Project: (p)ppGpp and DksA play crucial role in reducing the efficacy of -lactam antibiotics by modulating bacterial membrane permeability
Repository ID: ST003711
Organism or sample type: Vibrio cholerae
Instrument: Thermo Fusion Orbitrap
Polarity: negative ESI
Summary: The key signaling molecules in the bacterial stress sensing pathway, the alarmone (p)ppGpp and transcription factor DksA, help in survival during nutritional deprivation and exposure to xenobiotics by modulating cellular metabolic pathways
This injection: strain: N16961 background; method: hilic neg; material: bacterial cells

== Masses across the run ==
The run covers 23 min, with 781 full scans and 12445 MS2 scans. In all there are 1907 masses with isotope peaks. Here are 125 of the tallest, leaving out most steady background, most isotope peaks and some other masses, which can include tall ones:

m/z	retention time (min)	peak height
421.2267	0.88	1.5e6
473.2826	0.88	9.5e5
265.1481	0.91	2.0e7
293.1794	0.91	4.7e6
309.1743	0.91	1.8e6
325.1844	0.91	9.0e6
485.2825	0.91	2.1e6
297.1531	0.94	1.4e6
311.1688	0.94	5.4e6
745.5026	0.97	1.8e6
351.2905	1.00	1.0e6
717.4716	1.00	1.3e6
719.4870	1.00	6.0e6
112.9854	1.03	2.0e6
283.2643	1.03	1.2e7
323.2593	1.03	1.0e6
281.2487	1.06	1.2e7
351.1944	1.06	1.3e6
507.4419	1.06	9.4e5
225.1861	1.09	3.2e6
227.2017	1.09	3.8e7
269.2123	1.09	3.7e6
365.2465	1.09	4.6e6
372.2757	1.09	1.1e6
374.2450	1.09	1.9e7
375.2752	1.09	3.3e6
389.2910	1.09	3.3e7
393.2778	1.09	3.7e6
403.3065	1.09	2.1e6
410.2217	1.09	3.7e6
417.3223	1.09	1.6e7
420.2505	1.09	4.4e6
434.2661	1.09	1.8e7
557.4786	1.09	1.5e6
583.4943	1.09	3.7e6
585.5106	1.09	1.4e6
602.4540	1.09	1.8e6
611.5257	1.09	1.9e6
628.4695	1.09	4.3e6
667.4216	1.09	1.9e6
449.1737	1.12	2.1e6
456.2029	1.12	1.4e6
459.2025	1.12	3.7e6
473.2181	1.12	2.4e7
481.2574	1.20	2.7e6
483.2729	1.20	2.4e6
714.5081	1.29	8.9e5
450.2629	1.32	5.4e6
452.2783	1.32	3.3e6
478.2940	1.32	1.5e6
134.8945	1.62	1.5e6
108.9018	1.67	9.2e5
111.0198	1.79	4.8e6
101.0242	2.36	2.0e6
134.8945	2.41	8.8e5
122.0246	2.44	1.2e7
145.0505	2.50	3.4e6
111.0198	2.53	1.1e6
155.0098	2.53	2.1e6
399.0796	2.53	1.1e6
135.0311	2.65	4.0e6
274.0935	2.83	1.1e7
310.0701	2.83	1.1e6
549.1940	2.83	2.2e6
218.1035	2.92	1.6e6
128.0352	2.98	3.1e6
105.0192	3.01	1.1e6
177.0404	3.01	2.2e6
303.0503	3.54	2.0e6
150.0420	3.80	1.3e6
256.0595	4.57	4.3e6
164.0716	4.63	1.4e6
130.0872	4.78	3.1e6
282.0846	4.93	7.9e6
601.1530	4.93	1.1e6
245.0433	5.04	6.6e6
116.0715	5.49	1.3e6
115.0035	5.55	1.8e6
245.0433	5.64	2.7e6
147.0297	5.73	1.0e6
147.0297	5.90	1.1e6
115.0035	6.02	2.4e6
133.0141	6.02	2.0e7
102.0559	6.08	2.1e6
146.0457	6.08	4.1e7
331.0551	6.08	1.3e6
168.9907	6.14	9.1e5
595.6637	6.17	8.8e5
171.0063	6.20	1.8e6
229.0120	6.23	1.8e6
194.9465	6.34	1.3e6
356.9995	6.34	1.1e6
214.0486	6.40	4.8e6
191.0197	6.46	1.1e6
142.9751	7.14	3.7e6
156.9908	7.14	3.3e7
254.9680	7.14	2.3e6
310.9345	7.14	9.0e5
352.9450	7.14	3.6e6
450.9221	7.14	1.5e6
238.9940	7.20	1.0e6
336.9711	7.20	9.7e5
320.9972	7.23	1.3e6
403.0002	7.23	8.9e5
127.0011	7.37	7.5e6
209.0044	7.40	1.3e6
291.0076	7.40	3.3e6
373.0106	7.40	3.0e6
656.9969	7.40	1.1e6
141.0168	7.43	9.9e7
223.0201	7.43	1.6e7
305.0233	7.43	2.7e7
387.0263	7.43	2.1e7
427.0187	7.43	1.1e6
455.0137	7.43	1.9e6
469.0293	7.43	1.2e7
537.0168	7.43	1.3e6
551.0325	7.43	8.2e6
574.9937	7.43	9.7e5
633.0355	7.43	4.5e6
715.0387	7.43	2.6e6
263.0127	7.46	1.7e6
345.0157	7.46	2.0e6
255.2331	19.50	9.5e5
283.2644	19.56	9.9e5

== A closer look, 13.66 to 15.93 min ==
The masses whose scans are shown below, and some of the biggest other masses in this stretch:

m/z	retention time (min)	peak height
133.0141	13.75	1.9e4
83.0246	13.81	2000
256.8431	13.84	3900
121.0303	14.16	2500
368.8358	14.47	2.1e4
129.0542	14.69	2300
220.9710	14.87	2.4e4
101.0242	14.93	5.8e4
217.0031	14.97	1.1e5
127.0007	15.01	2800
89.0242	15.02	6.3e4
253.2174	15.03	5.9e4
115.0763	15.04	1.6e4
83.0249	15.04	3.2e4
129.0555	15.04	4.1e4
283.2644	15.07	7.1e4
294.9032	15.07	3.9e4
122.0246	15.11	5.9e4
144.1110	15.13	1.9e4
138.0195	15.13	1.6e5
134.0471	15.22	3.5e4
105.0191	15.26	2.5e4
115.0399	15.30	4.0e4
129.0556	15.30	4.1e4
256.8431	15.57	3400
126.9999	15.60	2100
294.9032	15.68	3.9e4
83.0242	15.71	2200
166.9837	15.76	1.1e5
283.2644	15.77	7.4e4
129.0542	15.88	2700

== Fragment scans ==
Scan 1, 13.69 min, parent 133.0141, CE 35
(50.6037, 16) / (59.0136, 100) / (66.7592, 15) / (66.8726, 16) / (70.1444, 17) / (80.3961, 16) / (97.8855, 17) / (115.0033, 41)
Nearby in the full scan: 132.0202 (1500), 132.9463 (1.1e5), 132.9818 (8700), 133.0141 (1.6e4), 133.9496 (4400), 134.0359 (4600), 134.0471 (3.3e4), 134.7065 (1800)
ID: The ion is C4H5O5-. The spectrum may be mixed.
Peak assignments:
  59.0136: C2H3O2- (loss of C2H2O3)
  115.0033: C4H3O4- (loss of H2O)

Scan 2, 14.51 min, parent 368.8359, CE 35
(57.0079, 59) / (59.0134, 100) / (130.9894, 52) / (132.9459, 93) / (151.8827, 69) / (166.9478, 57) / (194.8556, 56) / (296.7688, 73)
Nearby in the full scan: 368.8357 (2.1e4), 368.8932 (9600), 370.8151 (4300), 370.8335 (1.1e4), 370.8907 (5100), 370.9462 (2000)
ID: Likely inorganic or metal-containing ion.

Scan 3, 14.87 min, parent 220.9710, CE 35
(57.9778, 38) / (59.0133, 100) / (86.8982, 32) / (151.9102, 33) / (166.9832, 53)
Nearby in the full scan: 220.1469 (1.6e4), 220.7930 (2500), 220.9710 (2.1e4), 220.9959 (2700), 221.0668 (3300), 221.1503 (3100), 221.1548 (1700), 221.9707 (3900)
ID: Likely inorganic or metal-containing ion.

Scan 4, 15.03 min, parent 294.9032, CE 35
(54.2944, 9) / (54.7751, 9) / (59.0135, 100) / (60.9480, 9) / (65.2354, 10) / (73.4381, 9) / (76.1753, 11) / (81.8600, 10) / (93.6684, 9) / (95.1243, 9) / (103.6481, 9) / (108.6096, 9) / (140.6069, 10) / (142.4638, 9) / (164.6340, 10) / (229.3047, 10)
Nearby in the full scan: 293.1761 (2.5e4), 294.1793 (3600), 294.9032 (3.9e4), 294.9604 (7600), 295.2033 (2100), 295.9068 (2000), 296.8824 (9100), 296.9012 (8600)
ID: Likely salt cluster ion: C4H6O8ClK2-. A better scan would help confirm this.

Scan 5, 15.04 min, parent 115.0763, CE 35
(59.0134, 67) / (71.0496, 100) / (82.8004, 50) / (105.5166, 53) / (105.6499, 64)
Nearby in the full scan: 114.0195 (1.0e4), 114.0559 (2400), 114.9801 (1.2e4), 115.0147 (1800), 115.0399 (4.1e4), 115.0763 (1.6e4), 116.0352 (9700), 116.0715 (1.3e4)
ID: The ion is C6H11O2-. The spectrum may be mixed.

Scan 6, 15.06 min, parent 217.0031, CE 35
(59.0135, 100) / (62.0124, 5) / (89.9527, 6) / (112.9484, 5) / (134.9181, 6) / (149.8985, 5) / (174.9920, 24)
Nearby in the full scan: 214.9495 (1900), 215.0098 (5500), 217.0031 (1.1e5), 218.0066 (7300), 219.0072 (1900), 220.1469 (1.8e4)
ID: Formula candidates: C4H11O6P2-, score 0.25; C5H5N4O4S-, score 0.10. Mass differences fit C2H2O to 174.9920.

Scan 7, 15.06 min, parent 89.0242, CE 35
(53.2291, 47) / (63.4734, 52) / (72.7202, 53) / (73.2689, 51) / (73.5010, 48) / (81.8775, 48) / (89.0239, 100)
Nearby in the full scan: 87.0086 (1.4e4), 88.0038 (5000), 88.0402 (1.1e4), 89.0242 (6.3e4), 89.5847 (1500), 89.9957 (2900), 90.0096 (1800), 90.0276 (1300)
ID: The ion is C3H5O3-. Possibly formed in the source. Much of the strong signal is not assigned to this ion.

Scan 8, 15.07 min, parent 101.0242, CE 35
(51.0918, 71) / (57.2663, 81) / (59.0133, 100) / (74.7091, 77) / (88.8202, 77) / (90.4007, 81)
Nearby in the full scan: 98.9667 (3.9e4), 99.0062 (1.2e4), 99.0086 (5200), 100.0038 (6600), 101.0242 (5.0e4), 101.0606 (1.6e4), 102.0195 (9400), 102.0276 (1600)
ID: The ion is C4H5O3-. A better scan would help confirm this. Much of the strong signal is not assigned to this ion.

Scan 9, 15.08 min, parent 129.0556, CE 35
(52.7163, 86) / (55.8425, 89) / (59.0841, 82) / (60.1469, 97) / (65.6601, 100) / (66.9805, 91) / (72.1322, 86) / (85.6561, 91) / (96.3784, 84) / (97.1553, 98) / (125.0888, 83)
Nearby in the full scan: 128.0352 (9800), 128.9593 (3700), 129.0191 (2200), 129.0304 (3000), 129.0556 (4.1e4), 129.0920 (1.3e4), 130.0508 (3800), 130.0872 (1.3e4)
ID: The ion is C6H9O3-. A better scan would help confirm this. Much of the strong signal is not assigned to this ion.

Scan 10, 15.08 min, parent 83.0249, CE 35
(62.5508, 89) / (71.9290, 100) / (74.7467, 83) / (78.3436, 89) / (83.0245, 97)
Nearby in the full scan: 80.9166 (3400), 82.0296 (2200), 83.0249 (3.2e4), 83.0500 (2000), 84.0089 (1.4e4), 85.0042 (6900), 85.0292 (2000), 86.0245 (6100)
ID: Best ion formula, uncertain: C3H3N2O-. A better scan would help confirm this. Much of the strong signal is not assigned to this ion.

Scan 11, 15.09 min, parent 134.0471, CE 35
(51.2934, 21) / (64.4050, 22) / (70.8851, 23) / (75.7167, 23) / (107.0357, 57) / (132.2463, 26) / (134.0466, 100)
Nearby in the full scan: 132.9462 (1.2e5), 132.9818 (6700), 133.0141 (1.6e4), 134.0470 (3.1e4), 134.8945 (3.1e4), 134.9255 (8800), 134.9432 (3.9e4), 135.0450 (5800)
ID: The ion is C5H4N5-. A better scan would help confirm this.

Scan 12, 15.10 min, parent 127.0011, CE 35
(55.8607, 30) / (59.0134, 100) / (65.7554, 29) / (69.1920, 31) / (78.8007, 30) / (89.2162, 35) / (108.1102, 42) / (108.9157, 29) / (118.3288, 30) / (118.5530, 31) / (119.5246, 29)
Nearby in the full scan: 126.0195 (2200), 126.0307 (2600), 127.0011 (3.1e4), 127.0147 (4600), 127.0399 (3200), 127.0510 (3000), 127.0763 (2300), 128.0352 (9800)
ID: The ion is C3H4NaO4-. This ion alone may not settle the call. Much of the strong signal is not assigned to this ion.

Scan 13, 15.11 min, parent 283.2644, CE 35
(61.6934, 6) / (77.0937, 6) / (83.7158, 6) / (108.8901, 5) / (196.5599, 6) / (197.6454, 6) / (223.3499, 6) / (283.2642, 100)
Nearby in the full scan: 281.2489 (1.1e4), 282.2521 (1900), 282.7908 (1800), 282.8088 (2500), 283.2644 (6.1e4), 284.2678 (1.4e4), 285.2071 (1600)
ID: The ion is C18H35O2-. A better scan would help confirm this.

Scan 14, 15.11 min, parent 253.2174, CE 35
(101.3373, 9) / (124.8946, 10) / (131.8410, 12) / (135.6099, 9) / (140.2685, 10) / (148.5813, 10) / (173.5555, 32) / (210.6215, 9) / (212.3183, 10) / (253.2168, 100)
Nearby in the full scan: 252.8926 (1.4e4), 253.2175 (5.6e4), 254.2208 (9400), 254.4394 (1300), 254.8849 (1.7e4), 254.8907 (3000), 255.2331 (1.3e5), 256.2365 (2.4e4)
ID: Best ion formula, uncertain: C16H29O2-. A better scan would help confirm this.

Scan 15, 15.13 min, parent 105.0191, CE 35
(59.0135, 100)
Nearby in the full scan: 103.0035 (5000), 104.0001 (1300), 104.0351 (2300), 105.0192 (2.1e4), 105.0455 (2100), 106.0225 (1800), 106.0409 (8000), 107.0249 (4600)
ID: The ion is C3H5O4-. A better scan would help confirm this.
Peak assignments:
  59.0135: C2H3O2- (loss of CH2O2)

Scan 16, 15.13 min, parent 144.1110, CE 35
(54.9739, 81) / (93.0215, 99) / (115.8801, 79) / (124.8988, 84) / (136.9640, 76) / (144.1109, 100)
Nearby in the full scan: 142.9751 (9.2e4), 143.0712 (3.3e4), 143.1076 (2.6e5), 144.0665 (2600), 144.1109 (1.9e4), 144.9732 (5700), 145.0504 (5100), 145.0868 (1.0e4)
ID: Best ion formula, uncertain: C8H15O2-. What was isolated is the M+1 isotope of that ion.

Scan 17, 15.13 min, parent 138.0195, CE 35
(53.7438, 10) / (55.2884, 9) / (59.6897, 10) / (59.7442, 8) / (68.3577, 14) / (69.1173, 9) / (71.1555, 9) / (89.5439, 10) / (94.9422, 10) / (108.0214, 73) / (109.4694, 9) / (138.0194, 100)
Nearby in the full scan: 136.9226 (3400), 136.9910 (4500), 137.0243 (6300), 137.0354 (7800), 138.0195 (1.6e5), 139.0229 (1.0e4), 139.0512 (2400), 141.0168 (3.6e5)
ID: The ion is C6H4NO3-. A better scan would help confirm this.

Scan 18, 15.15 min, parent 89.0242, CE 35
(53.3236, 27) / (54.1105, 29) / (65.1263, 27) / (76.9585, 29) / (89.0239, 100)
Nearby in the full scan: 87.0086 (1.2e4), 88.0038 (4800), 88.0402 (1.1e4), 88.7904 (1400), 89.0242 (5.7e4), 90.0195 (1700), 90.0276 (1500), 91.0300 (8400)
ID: The ion is C3H5O3-. Possibly formed in the source. Much of the strong signal is not assigned to this ion.

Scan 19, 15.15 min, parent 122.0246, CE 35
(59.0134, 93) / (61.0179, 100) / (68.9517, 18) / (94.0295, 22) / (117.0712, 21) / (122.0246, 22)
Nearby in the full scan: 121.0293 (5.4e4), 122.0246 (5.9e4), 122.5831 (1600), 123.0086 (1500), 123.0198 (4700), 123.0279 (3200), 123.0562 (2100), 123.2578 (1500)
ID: The ion is C6H4NO2-. A better scan would help confirm this.

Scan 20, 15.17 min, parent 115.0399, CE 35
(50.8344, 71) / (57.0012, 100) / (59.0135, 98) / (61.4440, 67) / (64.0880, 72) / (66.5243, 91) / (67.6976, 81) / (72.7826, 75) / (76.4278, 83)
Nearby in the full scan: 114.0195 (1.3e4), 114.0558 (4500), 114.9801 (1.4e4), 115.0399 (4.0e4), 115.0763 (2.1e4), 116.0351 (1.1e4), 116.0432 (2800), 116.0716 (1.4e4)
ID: Ion C5H7O3-, likely [M-H]- of C5H8O3; structure open. Much of the strong signal is not assigned to this ion. The spectrum may be mixed.

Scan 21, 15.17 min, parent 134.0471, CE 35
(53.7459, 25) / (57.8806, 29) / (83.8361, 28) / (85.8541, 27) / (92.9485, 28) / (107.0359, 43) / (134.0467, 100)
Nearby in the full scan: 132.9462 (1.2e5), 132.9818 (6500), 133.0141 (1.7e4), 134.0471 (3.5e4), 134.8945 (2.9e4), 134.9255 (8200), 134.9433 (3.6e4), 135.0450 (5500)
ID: The ion is C5H4N5-. A better scan would help confirm this.

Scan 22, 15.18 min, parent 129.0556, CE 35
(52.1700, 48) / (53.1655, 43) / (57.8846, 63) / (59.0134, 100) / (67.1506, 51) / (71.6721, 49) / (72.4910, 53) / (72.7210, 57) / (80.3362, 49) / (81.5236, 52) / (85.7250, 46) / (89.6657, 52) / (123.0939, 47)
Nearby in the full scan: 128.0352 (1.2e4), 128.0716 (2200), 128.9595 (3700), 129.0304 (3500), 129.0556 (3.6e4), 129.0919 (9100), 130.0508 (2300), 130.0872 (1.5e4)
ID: The ion is C6H9O3-. A better scan would help confirm this. Much of the strong signal is not assigned to this ion.

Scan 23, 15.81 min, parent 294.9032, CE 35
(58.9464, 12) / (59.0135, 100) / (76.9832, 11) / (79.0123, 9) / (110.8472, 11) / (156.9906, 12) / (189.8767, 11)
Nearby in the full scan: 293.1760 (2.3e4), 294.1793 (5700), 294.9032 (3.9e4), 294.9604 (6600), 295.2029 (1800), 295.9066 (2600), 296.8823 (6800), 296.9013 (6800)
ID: Likely salt cluster ion: C4H6O8ClK2-. A better scan would help confirm this.

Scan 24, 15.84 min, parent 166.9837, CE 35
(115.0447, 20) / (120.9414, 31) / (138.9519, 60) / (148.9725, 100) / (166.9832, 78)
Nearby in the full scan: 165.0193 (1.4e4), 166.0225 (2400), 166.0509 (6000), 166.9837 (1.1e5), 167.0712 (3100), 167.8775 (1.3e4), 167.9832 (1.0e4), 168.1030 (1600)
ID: Likely inorganic or metal-containing ion. A better scan would help confirm this.

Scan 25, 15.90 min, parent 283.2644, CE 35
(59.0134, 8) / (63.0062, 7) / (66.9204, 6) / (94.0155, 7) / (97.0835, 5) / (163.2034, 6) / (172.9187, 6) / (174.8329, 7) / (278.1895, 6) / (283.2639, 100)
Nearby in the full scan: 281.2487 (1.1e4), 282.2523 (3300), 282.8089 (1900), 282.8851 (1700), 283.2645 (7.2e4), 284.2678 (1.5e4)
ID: The ion is C18H35O2-.

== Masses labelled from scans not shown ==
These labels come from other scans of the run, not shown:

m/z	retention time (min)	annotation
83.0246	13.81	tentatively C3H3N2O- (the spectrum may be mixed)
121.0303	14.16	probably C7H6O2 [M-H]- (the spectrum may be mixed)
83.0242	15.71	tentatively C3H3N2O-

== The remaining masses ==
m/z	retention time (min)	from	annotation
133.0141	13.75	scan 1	C4H5O5- (the spectrum may be mixed)
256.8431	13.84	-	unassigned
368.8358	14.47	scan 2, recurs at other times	probably an inorganic or metal-containing ion (perhaps background, or a peak's tail)
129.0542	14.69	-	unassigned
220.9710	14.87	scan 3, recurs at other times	probably an inorganic or metal-containing ion (perhaps background, or a peak's tail)
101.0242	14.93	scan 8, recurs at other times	probably C4H5O3- (the spectrum may be mixed) (perhaps background, or a peak's tail)
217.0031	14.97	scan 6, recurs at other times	unassigned (perhaps background, or a peak's tail)
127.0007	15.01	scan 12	probably C3H4NaO4- (the spectrum may be mixed)
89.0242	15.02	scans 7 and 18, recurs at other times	probably C3H5O3- (the spectrum may be mixed) (perhaps background, or a peak's tail)
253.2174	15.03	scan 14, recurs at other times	tentatively C16H29O2- (perhaps background, or a peak's tail)
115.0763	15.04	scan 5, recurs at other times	probably C6H11O2- (the spectrum may be mixed) (perhaps background, or a peak's tail)
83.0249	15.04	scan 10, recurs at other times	tentatively C3H3N2O- (the spectrum may be mixed) (perhaps background, or a peak's tail)
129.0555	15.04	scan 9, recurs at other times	probably C6H9O3- (the spectrum may be mixed) (perhaps background, or a peak's tail)
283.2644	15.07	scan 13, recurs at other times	probably C18H35O2- (perhaps background, or a peak's tail)
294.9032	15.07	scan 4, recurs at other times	probably a salt cluster ion (perhaps background, or a peak's tail)
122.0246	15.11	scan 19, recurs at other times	probably C6H4NO2- (perhaps background, or a peak's tail)
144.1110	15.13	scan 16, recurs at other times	perhaps an isotope peak of C8H15O2- (perhaps background, or a peak's tail)
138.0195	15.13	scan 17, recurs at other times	probably C6H4NO3- (perhaps background, or a peak's tail)
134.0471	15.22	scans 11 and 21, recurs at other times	probably C5H4N5- (perhaps background, or a peak's tail)
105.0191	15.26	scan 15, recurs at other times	probably C3H5O4- (perhaps background, or a peak's tail)
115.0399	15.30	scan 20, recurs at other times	probably C5H8O3 [M-H]- (the spectrum may be mixed) (perhaps background, or a peak's tail)
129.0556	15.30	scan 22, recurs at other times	probably C6H9O3- (the spectrum may be mixed) (perhaps background, or a peak's tail)
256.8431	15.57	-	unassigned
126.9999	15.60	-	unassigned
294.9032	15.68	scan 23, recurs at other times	probably a salt cluster ion (perhaps background, or a peak's tail)
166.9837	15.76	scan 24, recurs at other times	probably an inorganic or metal-containing ion (perhaps background, or a peak's tail)
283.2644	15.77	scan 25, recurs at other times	probably C18H35O2- (perhaps background, or a peak's tail)
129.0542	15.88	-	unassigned